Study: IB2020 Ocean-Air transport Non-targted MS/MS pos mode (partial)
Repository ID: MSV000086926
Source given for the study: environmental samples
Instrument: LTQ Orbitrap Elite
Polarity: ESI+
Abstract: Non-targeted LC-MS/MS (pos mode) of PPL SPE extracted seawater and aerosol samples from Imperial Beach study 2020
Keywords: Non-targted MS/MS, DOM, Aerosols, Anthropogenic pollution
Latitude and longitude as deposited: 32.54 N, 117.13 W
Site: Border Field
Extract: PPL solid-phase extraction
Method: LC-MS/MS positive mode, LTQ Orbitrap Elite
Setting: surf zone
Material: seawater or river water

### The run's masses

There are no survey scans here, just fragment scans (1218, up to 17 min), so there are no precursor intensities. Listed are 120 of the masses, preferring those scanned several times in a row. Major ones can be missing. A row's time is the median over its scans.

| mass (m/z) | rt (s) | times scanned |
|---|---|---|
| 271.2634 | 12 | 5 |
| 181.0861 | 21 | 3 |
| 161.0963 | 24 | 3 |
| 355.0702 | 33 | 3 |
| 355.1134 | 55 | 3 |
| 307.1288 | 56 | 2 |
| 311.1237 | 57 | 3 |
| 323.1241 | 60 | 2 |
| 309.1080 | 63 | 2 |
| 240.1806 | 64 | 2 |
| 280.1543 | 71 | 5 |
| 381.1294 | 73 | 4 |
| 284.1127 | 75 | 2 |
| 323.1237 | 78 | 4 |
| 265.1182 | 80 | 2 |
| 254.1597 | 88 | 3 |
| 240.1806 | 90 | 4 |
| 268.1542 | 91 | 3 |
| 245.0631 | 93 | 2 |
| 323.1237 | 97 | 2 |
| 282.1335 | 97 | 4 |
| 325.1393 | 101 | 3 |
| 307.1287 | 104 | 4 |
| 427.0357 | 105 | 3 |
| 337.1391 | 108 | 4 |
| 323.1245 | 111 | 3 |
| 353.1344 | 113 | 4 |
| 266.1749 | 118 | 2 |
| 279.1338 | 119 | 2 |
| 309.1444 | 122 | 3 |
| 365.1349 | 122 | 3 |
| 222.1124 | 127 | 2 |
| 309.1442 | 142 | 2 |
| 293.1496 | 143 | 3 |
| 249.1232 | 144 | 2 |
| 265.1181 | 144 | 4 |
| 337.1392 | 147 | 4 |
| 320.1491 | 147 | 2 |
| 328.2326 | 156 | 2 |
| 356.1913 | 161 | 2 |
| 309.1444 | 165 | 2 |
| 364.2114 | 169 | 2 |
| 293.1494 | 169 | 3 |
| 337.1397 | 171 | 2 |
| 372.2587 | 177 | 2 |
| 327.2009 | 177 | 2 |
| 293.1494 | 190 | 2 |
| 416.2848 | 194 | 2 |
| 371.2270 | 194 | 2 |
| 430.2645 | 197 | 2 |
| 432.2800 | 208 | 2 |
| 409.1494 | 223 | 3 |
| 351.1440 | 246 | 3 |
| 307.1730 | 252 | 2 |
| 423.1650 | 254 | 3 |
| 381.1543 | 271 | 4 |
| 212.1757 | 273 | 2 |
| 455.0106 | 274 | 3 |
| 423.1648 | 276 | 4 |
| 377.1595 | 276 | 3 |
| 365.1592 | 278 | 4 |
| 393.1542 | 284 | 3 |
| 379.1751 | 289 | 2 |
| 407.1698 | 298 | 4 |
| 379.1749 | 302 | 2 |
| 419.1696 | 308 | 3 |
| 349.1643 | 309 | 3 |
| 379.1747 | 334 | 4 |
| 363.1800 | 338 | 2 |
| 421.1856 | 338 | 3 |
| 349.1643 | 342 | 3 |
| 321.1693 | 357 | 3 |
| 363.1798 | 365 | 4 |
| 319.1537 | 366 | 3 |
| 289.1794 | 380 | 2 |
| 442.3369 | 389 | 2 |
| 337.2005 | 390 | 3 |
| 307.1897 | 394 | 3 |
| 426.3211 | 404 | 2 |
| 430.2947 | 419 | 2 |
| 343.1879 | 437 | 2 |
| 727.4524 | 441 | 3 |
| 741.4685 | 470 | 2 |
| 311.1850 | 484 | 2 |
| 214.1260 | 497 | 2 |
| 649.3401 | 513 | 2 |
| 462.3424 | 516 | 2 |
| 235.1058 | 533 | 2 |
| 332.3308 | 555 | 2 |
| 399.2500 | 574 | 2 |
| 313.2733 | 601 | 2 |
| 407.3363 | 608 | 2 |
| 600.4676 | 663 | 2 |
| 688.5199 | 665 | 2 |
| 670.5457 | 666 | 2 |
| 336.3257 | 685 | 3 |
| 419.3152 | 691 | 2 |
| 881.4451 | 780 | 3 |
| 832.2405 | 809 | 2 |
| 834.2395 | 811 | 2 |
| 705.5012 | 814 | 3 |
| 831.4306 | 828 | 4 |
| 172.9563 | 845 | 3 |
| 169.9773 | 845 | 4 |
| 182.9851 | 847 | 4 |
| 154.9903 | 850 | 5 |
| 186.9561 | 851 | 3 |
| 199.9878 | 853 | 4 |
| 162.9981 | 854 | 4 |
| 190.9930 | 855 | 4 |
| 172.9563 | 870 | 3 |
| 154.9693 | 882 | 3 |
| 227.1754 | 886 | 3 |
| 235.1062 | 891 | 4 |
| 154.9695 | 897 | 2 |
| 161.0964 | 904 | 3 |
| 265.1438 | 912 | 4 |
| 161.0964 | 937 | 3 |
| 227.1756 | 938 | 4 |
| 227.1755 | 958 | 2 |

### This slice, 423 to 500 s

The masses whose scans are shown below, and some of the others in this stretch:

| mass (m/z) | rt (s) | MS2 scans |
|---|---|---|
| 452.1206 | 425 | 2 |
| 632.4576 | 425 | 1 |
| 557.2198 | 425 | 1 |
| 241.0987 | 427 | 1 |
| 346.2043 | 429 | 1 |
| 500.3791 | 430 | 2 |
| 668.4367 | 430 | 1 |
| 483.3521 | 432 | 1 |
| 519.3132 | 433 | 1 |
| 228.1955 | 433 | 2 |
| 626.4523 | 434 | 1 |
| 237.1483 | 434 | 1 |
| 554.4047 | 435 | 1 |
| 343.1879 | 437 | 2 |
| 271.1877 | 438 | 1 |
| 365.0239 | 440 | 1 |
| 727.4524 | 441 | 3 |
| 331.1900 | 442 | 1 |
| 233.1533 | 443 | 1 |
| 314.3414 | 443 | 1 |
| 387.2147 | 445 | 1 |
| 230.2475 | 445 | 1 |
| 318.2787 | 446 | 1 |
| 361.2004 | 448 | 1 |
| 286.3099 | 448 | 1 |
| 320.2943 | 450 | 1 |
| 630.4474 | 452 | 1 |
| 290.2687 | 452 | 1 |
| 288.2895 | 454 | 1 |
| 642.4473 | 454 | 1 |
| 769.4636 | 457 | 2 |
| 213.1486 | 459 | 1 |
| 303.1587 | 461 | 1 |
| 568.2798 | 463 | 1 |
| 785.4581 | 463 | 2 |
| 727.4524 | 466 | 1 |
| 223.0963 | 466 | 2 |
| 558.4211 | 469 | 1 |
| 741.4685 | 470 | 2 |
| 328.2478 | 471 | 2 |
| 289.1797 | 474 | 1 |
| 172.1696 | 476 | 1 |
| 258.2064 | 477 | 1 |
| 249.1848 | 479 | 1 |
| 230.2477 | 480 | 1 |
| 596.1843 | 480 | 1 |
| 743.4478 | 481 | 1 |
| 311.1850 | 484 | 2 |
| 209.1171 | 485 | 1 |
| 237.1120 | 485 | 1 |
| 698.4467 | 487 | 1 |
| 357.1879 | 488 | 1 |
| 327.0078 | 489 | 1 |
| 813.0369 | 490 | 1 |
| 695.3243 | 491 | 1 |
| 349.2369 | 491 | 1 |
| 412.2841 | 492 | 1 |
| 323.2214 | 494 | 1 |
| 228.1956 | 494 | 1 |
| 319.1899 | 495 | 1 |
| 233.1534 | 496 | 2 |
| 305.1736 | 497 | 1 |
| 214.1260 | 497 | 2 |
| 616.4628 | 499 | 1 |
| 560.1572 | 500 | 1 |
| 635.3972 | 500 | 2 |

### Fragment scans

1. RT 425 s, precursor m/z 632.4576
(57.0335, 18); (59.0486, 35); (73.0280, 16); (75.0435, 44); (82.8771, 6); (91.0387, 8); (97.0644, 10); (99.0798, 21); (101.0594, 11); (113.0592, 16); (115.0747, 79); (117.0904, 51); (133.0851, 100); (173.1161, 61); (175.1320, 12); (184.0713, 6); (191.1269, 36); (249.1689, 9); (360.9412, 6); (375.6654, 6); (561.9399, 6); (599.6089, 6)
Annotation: Ion C30H66NO12+, likely [M+NH4]+ of C30H62O12; structure open.
Fragment ions: 57.0335 C3H5O+; 59.0486 C3H7O+; 73.0280 C3H5O2+; 75.0435 C3H7O2+; 91.0387 C3H7O3+; 97.0644 C6H9O+; 99.0798 C6H11O+; 101.0594 C5H9O2+; 113.0592 C6H9O2+; 115.0747 C6H11O2+; 117.0904 C6H13O2+; 133.0851 C6H13O3+; 173.1161 C9H17O3+; 175.1320 C9H19O3+; 191.1269 C9H19O4+; 249.1689 C12H25O5+

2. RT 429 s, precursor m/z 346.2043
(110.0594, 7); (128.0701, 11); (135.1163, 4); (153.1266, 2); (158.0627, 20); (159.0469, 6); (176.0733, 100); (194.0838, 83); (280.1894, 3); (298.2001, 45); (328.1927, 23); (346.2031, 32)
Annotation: Tentative composition C17H32NO4S+.
Fragment ions: 110.0594 C6H8NO+; 128.0701 C6H10NO2+; 135.1163 C10H15+; 158.0627 C7H12NOS+; 159.0469 C7H11O2S+; 176.0733 C7H14NO2S+; 194.0838 C7H16NO3S+; 298.2001 C16H28NO4+ (CH4S lost); 328.1927 C17H30NO3S+ (H2O lost); 346.2031 C17H32NO4S+ precursor

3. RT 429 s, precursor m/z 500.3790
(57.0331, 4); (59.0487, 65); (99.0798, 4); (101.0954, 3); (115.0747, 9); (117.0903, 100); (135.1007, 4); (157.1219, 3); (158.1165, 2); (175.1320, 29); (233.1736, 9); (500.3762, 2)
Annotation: [M+NH4]+ of C24H50O9, probably PPG (8), CC(O)COC(C)COC(C)COC(C)COC(C)COC(C)COC(C)COC(C)CO. Likely class: Organooxygen compounds.
Possible structures for C24H50O9 [M+NH4]+ (probability): PPG (8), CC(O)COC(C)COC(C)COC(C)COC(C)COC(C)COC(C)COC(C)CO (71%); CC(O)COC(C)COC(C)COC(C)COCC(C)OCC(C)OCC(C)OCC(C)O (6%); not listed (23%)
Fragment ions: 57.0331 C3H5O+; 59.0487 C3H7O+; 99.0798 C6H11O+; 115.0747 C6H11O2+; 117.0903 C6H13O2+; 135.1007 C6H15O3+; 175.1320 C9H19O3+; 233.1736 C12H25O4+; 500.3762 C24H54NO9+ precursor

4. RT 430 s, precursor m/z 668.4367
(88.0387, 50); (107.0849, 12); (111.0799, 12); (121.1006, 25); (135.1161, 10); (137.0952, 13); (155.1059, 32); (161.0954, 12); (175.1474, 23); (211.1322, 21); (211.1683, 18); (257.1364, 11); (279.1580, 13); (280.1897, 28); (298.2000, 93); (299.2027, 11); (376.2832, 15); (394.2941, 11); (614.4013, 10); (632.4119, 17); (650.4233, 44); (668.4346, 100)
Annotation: The ion is C36H62NO10+.
Fragment ions: 88.0387 C3H6NO2+; 107.0849 C8H11+; 111.0799 C7H11O+; 121.1006 C9H13+; 135.1161 C10H15+; 137.0952 C9H13O+; 155.1059 C9H15O2+; 161.0954 C11H13O+; 175.1474 C13H19+; 211.1322 C12H19O3+; 211.1683 C13H23O2+; 257.1364 C13H21O5+; 279.1580 C16H23O4+; 280.1897 C16H26NO3+; 298.2000 C16H28NO4+; 376.2832 C23H38NO3+; 394.2941 C23H40NO4+; 614.4013 C36H56NO7+ (3 H2O lost); 632.4119 C36H58NO8+ (2 H2O lost); 650.4233 C36H60NO9+ (H2O lost); 668.4346 C36H62NO10+ precursor

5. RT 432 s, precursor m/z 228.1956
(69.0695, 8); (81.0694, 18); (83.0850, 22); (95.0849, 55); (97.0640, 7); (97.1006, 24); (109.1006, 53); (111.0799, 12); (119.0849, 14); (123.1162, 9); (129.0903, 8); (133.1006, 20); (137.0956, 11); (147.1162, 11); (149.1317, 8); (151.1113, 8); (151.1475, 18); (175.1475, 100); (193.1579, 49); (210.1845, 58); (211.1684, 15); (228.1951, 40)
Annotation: The ion is C13H26NO2+.
Fragment ions: 69.0695 C5H9+; 81.0694 C6H9+; 83.0850 C6H11+; 95.0849 C7H11+; 97.0640 C6H9O+; 97.1006 C7H13+; 109.1006 C8H13+; 111.0799 C7H11O+; 119.0849 C9H11+; 123.1162 C9H15+; 129.0903 C7H13O2+ (C6H13N lost); 133.1006 C10H13+; 147.1162 C11H15+; 149.1317 C11H17+; 151.1113 C10H15O+; 151.1475 C11H19+ (C2H7NO2 lost); 175.1475 C13H19+ (2 H2O + NH3 lost); 193.1579 C13H21O+ (H2O + NH3 lost); 210.1845 C13H24NO+ (H2O lost); 211.1684 C13H23O2+ (NH3 lost); 228.1951 C13H26NO2+ precursor

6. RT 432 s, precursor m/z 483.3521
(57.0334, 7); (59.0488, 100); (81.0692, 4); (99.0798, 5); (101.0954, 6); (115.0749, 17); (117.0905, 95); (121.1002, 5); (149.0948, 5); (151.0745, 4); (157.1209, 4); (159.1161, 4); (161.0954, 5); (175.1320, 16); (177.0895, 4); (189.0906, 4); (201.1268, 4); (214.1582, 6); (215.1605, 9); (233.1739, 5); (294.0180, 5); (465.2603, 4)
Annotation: Elutes with scan 3, and the two masses fit one molecule, C24H50O9, as [M+NH4]+ there and [M+H]+ here. Formula C24H50O9, ion [M+H]+. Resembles PPG (8) (CC(O)COC(C)COC(C)COC(C)COC(C)COC(C)COC(C)COC(C)CO) but not peak for peak; possibly an isomer. (Organooxygen compounds).
Fragment ions: 57.0334 C3H5O+; 59.0488 C3H7O+; 99.0798 C6H11O+; 101.0954 C6H13O+; 115.0749 C6H11O2+; 117.0905 C6H13O2+; 175.1320 C9H19O3+; 233.1739 C12H25O4+

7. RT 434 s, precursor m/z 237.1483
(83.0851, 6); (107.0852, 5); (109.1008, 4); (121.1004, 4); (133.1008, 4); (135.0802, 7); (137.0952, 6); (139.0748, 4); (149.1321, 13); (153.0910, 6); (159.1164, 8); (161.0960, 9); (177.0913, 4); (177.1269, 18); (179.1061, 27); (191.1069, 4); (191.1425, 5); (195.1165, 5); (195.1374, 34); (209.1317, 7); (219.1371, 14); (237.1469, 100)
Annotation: The ion is C14H21O3+.
Fragment ions: 83.0851 C6H11+; 107.0852 C8H11+; 109.1008 C8H13+; 121.1004 C9H13+; 133.1008 C10H13+; 135.0802 C9H11O+; 137.0952 C9H13O+; 139.0748 C8H11O2+ (C6H10O lost); 149.1321 C11H17+ (C3H4O3 lost); 153.0910 C9H13O2+ (C5H8O lost); 159.1164 C12H15+ (C2H6O3 lost); 161.0960 C11H13O+ (C3H8O2 lost); 177.1269 C12H17O+ (C2H4O2 lost); 179.1061 C11H15O2+ (C3H6O lost); 191.1425 C13H19O+ (CH2O2 lost); 195.1374 C12H19O2+ (C2H2O lost); 219.1371 C14H19O2+ (H2O lost); 237.1469 C14H21O3+ precursor

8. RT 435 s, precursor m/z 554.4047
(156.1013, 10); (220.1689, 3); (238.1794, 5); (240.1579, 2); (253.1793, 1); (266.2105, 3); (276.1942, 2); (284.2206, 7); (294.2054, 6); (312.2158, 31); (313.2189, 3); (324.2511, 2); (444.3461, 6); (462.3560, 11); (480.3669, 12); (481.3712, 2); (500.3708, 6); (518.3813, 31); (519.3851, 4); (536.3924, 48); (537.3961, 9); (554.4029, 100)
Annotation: Ion C31H56NO7+, likely [M+H]+ of C31H55NO7; structure open.
Fragment ions: 156.1013 C8H14NO2+; 220.1689 C14H22NO+; 238.1794 C14H24NO2+; 240.1579 C13H22NO3+; 266.2105 C16H28NO2+; 276.1942 C17H26NO2+; 284.2206 C16H30NO3+; 294.2054 C17H28NO3+; 312.2158 C17H30NO4+; 324.2511 C19H34NO3+; 444.3461 C28H46NO3+; 462.3560 C28H48NO4+ (C3H8O3 lost); 480.3669 C28H50NO5+ (C3H6O2 lost); 500.3708 C31H50NO4+ (3 H2O lost); 518.3813 C31H52NO5+ (2 H2O lost); 536.3924 C31H54NO6+ (H2O lost); 554.4029 C31H56NO7+ precursor

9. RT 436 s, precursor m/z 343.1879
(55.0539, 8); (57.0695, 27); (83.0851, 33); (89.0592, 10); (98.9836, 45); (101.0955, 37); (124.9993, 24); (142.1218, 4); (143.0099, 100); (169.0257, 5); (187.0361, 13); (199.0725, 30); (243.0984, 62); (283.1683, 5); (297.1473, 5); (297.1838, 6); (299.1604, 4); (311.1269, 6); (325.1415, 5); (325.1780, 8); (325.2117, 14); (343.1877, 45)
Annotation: Ion C14H32O7P+, likely [M+H]+ of C14H31O7P; structure open. Likely class: Organic phosphoric acids and derivatives.
Fragment ions: 55.0539 C4H7+; 57.0695 C4H9+; 83.0851 C6H11+; 89.0592 C4H9O2+; 98.9836 H4O4P+; 101.0955 C6H13O+; 124.9993 C2H6O4P+; 143.0099 C2H8O5P+; 169.0257 C4H10O5P+; 187.0361 C4H12O6P+; 199.0725 C6H16O5P+; 243.0984 C8H20O6P+; 299.1604 C12H28O6P+ (C2H4O lost); 343.1877 C14H32O7P+ precursor

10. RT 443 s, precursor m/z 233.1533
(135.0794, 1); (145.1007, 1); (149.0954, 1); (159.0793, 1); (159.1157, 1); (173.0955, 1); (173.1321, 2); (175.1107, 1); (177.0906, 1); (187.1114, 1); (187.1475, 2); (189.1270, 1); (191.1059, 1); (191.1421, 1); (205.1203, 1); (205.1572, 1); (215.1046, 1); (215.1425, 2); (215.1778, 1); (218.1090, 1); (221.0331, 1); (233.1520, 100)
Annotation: The ion is C15H21O2+.
Fragment ions: 135.0794 C9H11O+ (C6H10O lost); 145.1007 C11H13+ (C4H8O2 lost); 149.0954 C10H13O+ (C5H8O lost); 159.0793 C11H11O+ (C4H10O lost); 159.1157 C12H15+ (C3H6O2 lost); 173.0955 C12H13O+ (C3H8O lost); 173.1321 C13H17+ (C2H4O2 lost); 175.1107 C12H15O+ (C3H6O lost); 177.0906 C11H13O2+ (C4H8 lost); 187.1114 C13H15O+ (C2H6O lost); 187.1475 C14H19+ (CH2O2 lost); 189.1270 C13H17O+ (C2H4O lost); 191.1059 C12H15O2+ (C3H6 lost); 191.1421 C13H19O+ (C2H2O lost); 205.1572 C14H21O+ (CO lost); 215.1425 C15H19O+ (H2O lost); 233.1520 C15H21O2+ precursor

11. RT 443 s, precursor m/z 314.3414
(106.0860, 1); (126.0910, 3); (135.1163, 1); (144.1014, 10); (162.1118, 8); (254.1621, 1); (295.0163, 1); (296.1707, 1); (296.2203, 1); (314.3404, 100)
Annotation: Low-mass fragments fit 106.0860 C4H12NO2+.

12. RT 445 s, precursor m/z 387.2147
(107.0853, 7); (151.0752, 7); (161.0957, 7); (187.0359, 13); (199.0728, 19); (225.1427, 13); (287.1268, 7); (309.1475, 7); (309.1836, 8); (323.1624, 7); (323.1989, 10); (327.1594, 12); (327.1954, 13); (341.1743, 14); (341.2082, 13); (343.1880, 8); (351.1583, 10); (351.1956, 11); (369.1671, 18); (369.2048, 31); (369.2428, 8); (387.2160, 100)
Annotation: Tentative composition C21H32NaO5+. A better scan would help confirm this.

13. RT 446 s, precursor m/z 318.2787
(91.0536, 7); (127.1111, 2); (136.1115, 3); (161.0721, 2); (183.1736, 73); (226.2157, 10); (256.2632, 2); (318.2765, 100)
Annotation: The ion is C21H36NO+.
Fragment ions: 91.0536 C7H7+; 136.1115 C9H14N+; 183.1736 C12H23O+; 226.2157 C14H28NO+ (C7H8 lost); 318.2765 C21H36NO+ precursor

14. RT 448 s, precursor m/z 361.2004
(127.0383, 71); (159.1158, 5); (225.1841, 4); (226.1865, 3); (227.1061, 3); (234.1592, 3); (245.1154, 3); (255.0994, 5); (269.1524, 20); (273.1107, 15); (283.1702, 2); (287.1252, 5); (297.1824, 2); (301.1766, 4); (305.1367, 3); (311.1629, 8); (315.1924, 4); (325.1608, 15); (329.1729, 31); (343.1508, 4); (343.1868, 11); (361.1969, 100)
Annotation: Losses from the precursor: CH4O to 329.1729. Candidate ion formulas, none certain: C21H29O5+, score 0.94. The first would be C21H28O5 as [M+H]+. Assuming C21H29O5+: fragments: 329.1729 C20H25O4+, 311.1629 C20H23O3+, 305.1367 C17H21O5+, 273.1107 C16H17O4+, 269.1524 C18H21O2+, 245.1154 C15H17O3+, 227.1061 C15H15O2+, 225.1841 C14H25O2+, 159.1158 C12H15+, 127.0383 C6H7O3+.

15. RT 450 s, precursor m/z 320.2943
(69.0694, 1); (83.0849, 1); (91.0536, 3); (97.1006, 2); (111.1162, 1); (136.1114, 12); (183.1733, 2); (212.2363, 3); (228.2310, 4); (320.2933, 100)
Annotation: The ion is C21H38NO+. Likely class: Benzene and substituted derivatives.
Fragment ions: 69.0694 C5H9+; 83.0849 C6H11+; 91.0536 C7H7+; 97.1006 C7H13+; 111.1162 C8H15+; 136.1114 C9H14N+; 183.1733 C12H23O+; 212.2363 C14H30N+; 228.2310 C14H30NO+ (C7H8 lost); 320.2933 C21H38NO+ precursor

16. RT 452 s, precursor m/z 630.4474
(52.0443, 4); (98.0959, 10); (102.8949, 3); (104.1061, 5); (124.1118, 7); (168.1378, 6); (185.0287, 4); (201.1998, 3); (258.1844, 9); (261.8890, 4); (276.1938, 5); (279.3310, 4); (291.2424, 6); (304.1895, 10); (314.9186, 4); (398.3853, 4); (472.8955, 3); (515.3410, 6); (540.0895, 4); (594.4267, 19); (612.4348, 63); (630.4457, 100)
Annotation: The ion is C36H60N3O6+.
Fragment ions: 98.0959 C6H12N+; 104.1061 C5H14NO+; 124.1118 C8H14N+; 168.1378 C10H18NO+; 258.1844 C17H24NO+; 276.1938 C17H26NO2+; 291.2424 C18H31N2O+; 304.1895 C18H26NO3+; 612.4348 C36H58N3O5+ (H2O lost); 630.4457 C36H60N3O6+ precursor

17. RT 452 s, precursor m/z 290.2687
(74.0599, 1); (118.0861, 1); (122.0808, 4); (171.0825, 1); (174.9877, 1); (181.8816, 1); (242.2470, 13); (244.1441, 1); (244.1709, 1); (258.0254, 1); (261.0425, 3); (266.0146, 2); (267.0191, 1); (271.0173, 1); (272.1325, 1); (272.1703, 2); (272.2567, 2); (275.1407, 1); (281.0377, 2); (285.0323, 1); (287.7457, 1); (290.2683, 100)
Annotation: The ion is C16H36NO3+.
Fragment ions: 74.0599 C3H8NO+; 118.0861 C5H12NO2+; 122.0808 C4H12NO3+; 242.2470 C15H32NO+ (CH4O2 lost); 272.2567 C16H34NO2+ (H2O lost); 290.2683 C16H36NO3+ precursor

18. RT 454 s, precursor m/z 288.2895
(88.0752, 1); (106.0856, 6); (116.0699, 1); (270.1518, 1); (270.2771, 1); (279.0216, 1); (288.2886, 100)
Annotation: The ion is C17H38NO2+.
Fragment ions: 270.2771 C17H36NO+ (H2O lost); 288.2886 C17H38NO2+ precursor

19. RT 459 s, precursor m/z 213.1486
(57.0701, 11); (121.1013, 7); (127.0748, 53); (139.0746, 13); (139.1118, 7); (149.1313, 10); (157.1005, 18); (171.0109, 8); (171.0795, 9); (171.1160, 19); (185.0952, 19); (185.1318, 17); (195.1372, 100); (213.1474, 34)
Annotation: Ion C12H21O3+, likely [M+H]+ of C12H20O3; structure open.
Fragment ions: 57.0701 C4H9+; 121.1013 C9H13+ (C3H8O3 lost); 127.0748 C7H11O2+ (C5H10O lost); 139.0746 C8H11O2+ (C4H10O lost); 139.1118 C9H15O+ (C3H6O2 lost); 149.1313 C11H17+ (CH2O2 + H2O lost); 195.1372 C12H19O2+ (H2O lost); 213.1474 C12H21O3+ precursor

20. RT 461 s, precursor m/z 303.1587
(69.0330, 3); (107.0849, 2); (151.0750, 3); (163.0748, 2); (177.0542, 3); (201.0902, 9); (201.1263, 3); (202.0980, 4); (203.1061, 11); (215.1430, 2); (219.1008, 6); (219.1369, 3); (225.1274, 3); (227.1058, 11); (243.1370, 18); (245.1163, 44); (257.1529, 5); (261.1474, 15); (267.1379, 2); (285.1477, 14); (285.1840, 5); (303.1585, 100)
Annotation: The ion is C18H23O4+.
Fragment ions: 69.0330 C4H5O+; 107.0849 C8H11+; 151.0750 C9H11O2+; 163.0748 C10H11O2+; 177.0542 C10H9O3+; 201.0902 C13H13O2+; 201.1263 C14H17O+; 203.1061 C13H15O2+; 215.1430 C15H19O+ (C3H4O3 lost); 219.1008 C13H15O3+ (C5H8O lost); 219.1369 C14H19O2+ (C4H4O2 lost); 227.1058 C15H15O2+ (C3H8O2 lost); 243.1370 C16H19O2+ (C2H4O2 lost); 245.1163 C15H17O3+ (C3H6O lost); 257.1529 C17H21O2+ (CH2O2 lost); 261.1474 C16H21O3+ (C2H2O lost); 285.1477 C18H21O3+ (H2O lost); 303.1585 C18H23O4+ precursor

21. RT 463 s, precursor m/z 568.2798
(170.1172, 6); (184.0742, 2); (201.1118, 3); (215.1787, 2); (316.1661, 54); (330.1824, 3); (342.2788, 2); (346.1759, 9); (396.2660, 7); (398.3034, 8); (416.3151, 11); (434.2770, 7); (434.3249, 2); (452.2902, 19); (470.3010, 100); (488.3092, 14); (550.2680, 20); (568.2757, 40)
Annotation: Losses from the precursor: H2O to 550.2680, H3PO4 to 470.3010. Low-mass fragments fit 170.1172 C9H16NO2+.

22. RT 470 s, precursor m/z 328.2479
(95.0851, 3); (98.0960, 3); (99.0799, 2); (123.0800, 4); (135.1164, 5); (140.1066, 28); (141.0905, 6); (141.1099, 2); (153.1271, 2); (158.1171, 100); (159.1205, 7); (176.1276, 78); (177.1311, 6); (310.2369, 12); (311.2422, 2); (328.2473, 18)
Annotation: C18H33NO4, [M+H]+, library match (level 2). SMILES CC(C)CC1NC(=O)CCCCCCCC(C)OC(=O)CC1O No standard was run, so an isomer is possible.
Fragment ions: 123.0800 C8H11O+; 135.1164 C10H15+; 140.1066 C8H14NO+; 158.1171 C8H16NO2+; 176.1276 C8H18NO3+; 310.2369 C18H32NO3+ (H2O lost); 328.2473 C18H34NO4+ precursor

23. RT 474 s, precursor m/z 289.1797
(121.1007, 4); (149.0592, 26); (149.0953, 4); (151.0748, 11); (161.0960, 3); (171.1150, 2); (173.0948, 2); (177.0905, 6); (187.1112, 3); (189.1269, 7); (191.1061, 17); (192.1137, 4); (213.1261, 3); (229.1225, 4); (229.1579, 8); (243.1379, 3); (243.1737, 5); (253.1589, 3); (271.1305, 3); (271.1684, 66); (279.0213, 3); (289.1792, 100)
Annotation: Ion C18H25O3+, likely [M+H]+ of C18H24O3; structure open.
Fragment ions: 121.1007 C9H13+; 149.0592 C9H9O2+; 149.0953 C10H13O+; 151.0748 C9H11O2+; 177.0905 C11H13O2+; 187.1112 C13H15O+; 189.1269 C13H17O+; 191.1061 C12H15O2+ (C6H10O lost); 213.1261 C15H17O+ (C3H8O2 lost); 229.1579 C16H21O+ (C2H4O2 lost); 243.1379 C16H19O2+ (C2H6O lost); 243.1737 C17H23O+ (CH2O2 lost); 271.1684 C18H23O2+ (H2O lost); 289.1792 C18H25O3+ precursor

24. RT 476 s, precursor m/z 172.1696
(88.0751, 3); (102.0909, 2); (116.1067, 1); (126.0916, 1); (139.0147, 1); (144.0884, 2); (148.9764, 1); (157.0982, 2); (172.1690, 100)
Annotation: Ion C10H22NO+, likely [M+H]+ of C10H21NO; structure open.
Possible structures for C10H21NO [M+H]+ (probability): Decanamide, CCCCCCCCCC(N)=O (13%); not listed (87%)
Fragment ions: 88.0751 C4H10NO+ (C6H12 lost); 102.0909 C5H12NO+ (C5H10 lost); 116.1067 C6H14NO+ (C4H8 lost); 172.1690 C10H22NO+ precursor

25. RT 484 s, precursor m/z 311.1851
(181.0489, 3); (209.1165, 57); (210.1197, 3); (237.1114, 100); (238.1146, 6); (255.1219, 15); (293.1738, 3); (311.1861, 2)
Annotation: Tentative composition C17H27O5+.
Fragment ions: 209.1165 C12H17O3+; 237.1114 C13H17O4+ (C4H10O lost); 255.1219 C13H19O5+ (C4H8 lost); 311.1861 C17H27O5+ precursor

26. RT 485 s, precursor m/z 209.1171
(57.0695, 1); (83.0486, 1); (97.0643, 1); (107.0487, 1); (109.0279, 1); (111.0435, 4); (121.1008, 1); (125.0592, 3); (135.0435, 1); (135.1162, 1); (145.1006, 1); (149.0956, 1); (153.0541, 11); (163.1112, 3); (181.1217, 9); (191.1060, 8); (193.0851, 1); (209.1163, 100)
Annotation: The ion is C12H17O3+.
Fragment ions: 57.0695 C4H9+; 83.0486 C5H7O+; 97.0643 C6H9O+; 107.0487 C7H7O+; 109.0279 C6H5O2+; 111.0435 C6H7O2+ (C6H10O lost); 121.1008 C9H13+ (C3H4O3 lost); 125.0592 C7H9O2+ (C5H8O lost); 135.0435 C8H7O2+ (C4H10O lost); 135.1162 C10H15+ (C2H2O3 lost); 145.1006 C11H13+ (CH2O2 + H2O lost); 149.0956 C10H13O+ (C2H4O2 lost); 153.0541 C8H9O3+ (C4H8 lost); 163.1112 C11H15O+ (CH2O2 lost); 181.1217 C11H17O2+ (CO lost); 191.1060 C12H15O2+ (H2O lost); 193.0851 C11H13O3+ (CH4 lost); 209.1163 C12H17O3+ precursor

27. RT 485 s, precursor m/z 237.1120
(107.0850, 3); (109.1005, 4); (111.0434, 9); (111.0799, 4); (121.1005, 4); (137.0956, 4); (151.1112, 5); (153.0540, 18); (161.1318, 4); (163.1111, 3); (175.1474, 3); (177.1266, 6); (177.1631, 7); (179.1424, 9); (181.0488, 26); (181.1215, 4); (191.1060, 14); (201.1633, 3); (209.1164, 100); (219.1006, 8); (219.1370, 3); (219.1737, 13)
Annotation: The ion is C13H17O4+.
Fragment ions: 111.0434 C6H7O2+; 137.0956 C9H13O+; 151.1112 C10H15O+ (C3H2O3 lost); 153.0540 C8H9O3+ (C5H8O lost); 181.0488 C9H9O4+ (C4H8 lost); 191.1060 C12H15O2+ (CH2O2 lost); 209.1164 C12H17O3+ (CO lost); 219.1006 C13H15O3+ (H2O lost)

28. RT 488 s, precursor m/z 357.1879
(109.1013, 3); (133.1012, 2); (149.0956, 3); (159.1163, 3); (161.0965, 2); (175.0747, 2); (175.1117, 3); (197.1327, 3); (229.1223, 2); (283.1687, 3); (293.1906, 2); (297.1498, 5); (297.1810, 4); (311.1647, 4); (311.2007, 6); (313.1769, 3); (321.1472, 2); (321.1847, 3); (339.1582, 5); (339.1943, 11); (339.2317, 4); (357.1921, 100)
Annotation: Low-mass fragments fit 159.1163 C12H15+, 149.0956 C10H13O+.

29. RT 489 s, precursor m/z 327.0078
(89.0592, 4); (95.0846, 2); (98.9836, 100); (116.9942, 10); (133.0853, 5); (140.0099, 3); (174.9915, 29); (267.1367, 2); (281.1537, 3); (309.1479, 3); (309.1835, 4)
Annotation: The ion is C9H19Cl3O4P+.
Possible structures for C9H18Cl3O4P [M+H]+ (probability): Tris(1-chloro-2-propyl)phosphate, CC(CCl)OP(=O)(OC(C)CCl)OC(C)CCl (28%); bis(1-chloropropan-2-yl) 2-chloropropyl phosphate, CC(Cl)COP(=O)(OC(C)CCl)OC(C)CCl (5%); Tris(2-chloropropyl) phosphate, CC(Cl)COP(=O)(OCC(C)Cl)OCC(C)Cl (4%); not listed (63%)

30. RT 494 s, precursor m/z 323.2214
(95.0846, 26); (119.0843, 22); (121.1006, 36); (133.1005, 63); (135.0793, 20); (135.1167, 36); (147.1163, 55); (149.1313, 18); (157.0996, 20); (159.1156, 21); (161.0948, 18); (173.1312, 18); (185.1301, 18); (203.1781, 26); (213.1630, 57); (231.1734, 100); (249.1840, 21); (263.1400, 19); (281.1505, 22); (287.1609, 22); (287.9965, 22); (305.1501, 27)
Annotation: A weak lead: MG 16:4, C19H30O4, [M+H]+.
Fragment ions: 95.0846 C7H11+; 119.0843 C9H11+; 121.1006 C9H13+; 133.1005 C10H13+; 135.0793 C9H11O+; 135.1167 C10H15+; 147.1163 C11H15+; 149.1313 C11H17+; 157.0996 C12H13+; 159.1156 C12H15+; 161.0948 C11H13O+; 173.1312 C13H17+; 203.1781 C15H23+; 213.1630 C16H21+; 231.1734 C16H23O+ (C3H8O3 lost); 249.1840 C16H25O2+ (C3H6O2 lost)

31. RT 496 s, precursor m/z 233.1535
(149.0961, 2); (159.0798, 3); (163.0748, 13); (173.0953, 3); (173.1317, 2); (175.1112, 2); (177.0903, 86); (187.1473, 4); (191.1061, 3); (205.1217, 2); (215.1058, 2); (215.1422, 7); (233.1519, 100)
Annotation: The ion is C15H21O2+.
Fragment ions: 159.0798 C11H11O+ (C4H10O lost); 163.0748 C10H11O2+ (C5H10 lost); 177.0903 C11H13O2+ (C4H8 lost); 187.1473 C14H19+ (CH2O2 lost); 215.1422 C15H19O+ (H2O lost); 233.1519 C15H21O2+ precursor

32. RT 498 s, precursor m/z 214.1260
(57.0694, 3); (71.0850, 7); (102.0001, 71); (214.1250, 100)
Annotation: Octhilinone, CCCCCCCCn1sccc1=O; C11H19NOS, [M+H]+. No standard was run.
Possible structures for C11H19NOS [M+H]+ (probability): Octhilinone, CCCCCCCCn1sccc1=O (97%); not listed (3%)
Fragment ions: 57.0694 C4H9+ from *CCCC; 71.0850 C5H11+ from *CCCCC; 102.0001 C3H4NOS+; 214.1250 C11H20NOS+ precursor

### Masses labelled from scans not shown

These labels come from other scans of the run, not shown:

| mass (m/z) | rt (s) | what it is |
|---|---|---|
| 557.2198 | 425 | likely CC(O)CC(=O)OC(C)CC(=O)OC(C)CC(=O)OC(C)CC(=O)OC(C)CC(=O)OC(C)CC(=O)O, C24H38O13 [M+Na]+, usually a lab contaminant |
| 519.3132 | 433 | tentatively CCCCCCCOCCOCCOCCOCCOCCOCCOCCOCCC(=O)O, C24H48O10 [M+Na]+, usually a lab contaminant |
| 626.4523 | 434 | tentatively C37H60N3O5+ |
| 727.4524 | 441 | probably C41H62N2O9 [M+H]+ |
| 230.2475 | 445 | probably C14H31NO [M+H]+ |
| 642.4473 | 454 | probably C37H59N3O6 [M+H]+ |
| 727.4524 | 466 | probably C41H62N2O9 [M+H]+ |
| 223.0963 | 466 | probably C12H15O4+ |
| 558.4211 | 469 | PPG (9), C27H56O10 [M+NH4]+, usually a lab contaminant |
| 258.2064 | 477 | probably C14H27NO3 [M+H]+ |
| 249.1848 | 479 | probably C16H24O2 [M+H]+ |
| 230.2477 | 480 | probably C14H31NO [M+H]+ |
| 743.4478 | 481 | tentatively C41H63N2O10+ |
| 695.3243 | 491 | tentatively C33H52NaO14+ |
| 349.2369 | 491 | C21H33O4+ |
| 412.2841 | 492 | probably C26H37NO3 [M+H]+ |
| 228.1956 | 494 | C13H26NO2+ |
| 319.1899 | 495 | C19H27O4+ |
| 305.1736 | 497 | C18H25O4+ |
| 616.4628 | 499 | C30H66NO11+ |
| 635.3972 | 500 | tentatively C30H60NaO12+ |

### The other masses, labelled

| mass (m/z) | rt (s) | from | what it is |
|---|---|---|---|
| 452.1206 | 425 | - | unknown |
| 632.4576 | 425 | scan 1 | probably C30H62O12 [M+NH4]+ |
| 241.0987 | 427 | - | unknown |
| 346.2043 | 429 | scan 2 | tentatively C17H32NO4S+ |
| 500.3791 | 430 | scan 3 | likely PPG (8), C24H50O9 [M+NH4]+, usually a lab contaminant |
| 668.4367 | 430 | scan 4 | C36H62NO10+ |
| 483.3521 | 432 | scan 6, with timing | probably [M+H]+ of the molecule that gives 500.3791 (likely PPG (8)), usually a lab contaminant |
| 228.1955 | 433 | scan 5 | C13H26NO2+ |
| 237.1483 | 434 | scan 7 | C14H21O3+ |
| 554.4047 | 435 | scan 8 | probably C31H55NO7 [M+H]+ |
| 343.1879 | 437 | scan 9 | probably C14H31O7P [M+H]+ |
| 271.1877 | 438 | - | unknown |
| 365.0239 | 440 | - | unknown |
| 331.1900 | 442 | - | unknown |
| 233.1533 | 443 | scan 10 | C15H21O2+ |
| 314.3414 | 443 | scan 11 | unknown |
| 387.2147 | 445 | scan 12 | tentatively C21H32NaO5+ |
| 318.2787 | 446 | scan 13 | C21H36NO+ |
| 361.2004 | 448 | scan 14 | unknown |
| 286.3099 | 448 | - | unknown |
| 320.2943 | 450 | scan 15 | C21H38NO+ |
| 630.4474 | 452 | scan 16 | C36H60N3O6+ |
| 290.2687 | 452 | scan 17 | C16H36NO3+ |
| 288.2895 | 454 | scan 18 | C17H38NO2+ |
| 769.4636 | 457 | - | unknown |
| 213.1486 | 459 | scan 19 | probably C12H20O3 [M+H]+ |
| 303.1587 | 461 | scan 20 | C18H23O4+ |
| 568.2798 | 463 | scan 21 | unknown |
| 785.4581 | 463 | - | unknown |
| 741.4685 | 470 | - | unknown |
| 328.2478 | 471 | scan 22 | putatively CC(C)CC1NC(=O)CCCCCCCC(C)OC(=O)CC1O, C18H33NO4 [M+H]+ |
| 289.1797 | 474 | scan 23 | probably C18H24O3 [M+H]+ |
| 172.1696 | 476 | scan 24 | probably C10H21NO [M+H]+ |
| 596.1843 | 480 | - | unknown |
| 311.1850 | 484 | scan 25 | tentatively C17H27O5+ |
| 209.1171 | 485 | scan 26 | C12H17O3+ |
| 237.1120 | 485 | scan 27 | C13H17O4+ |
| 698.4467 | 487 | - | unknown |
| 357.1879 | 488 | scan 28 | unknown |
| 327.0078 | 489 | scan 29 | C9H19Cl3O4P+ |
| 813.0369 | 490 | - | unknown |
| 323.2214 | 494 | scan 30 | tentatively MG 16:4, C19H30O4 [M+H]+ |
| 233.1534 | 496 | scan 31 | C15H21O2+ |
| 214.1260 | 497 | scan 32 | Octhilinone, C11H19NOS [M+H]+, usually a lab contaminant |
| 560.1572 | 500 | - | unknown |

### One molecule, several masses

- At 430 s, 2 masses probably come from one molecule, likely PPG (8) (C24H50O9), usually a lab contaminant: 500.3791 [M+NH4]+ and 483.3521 [M+H]+.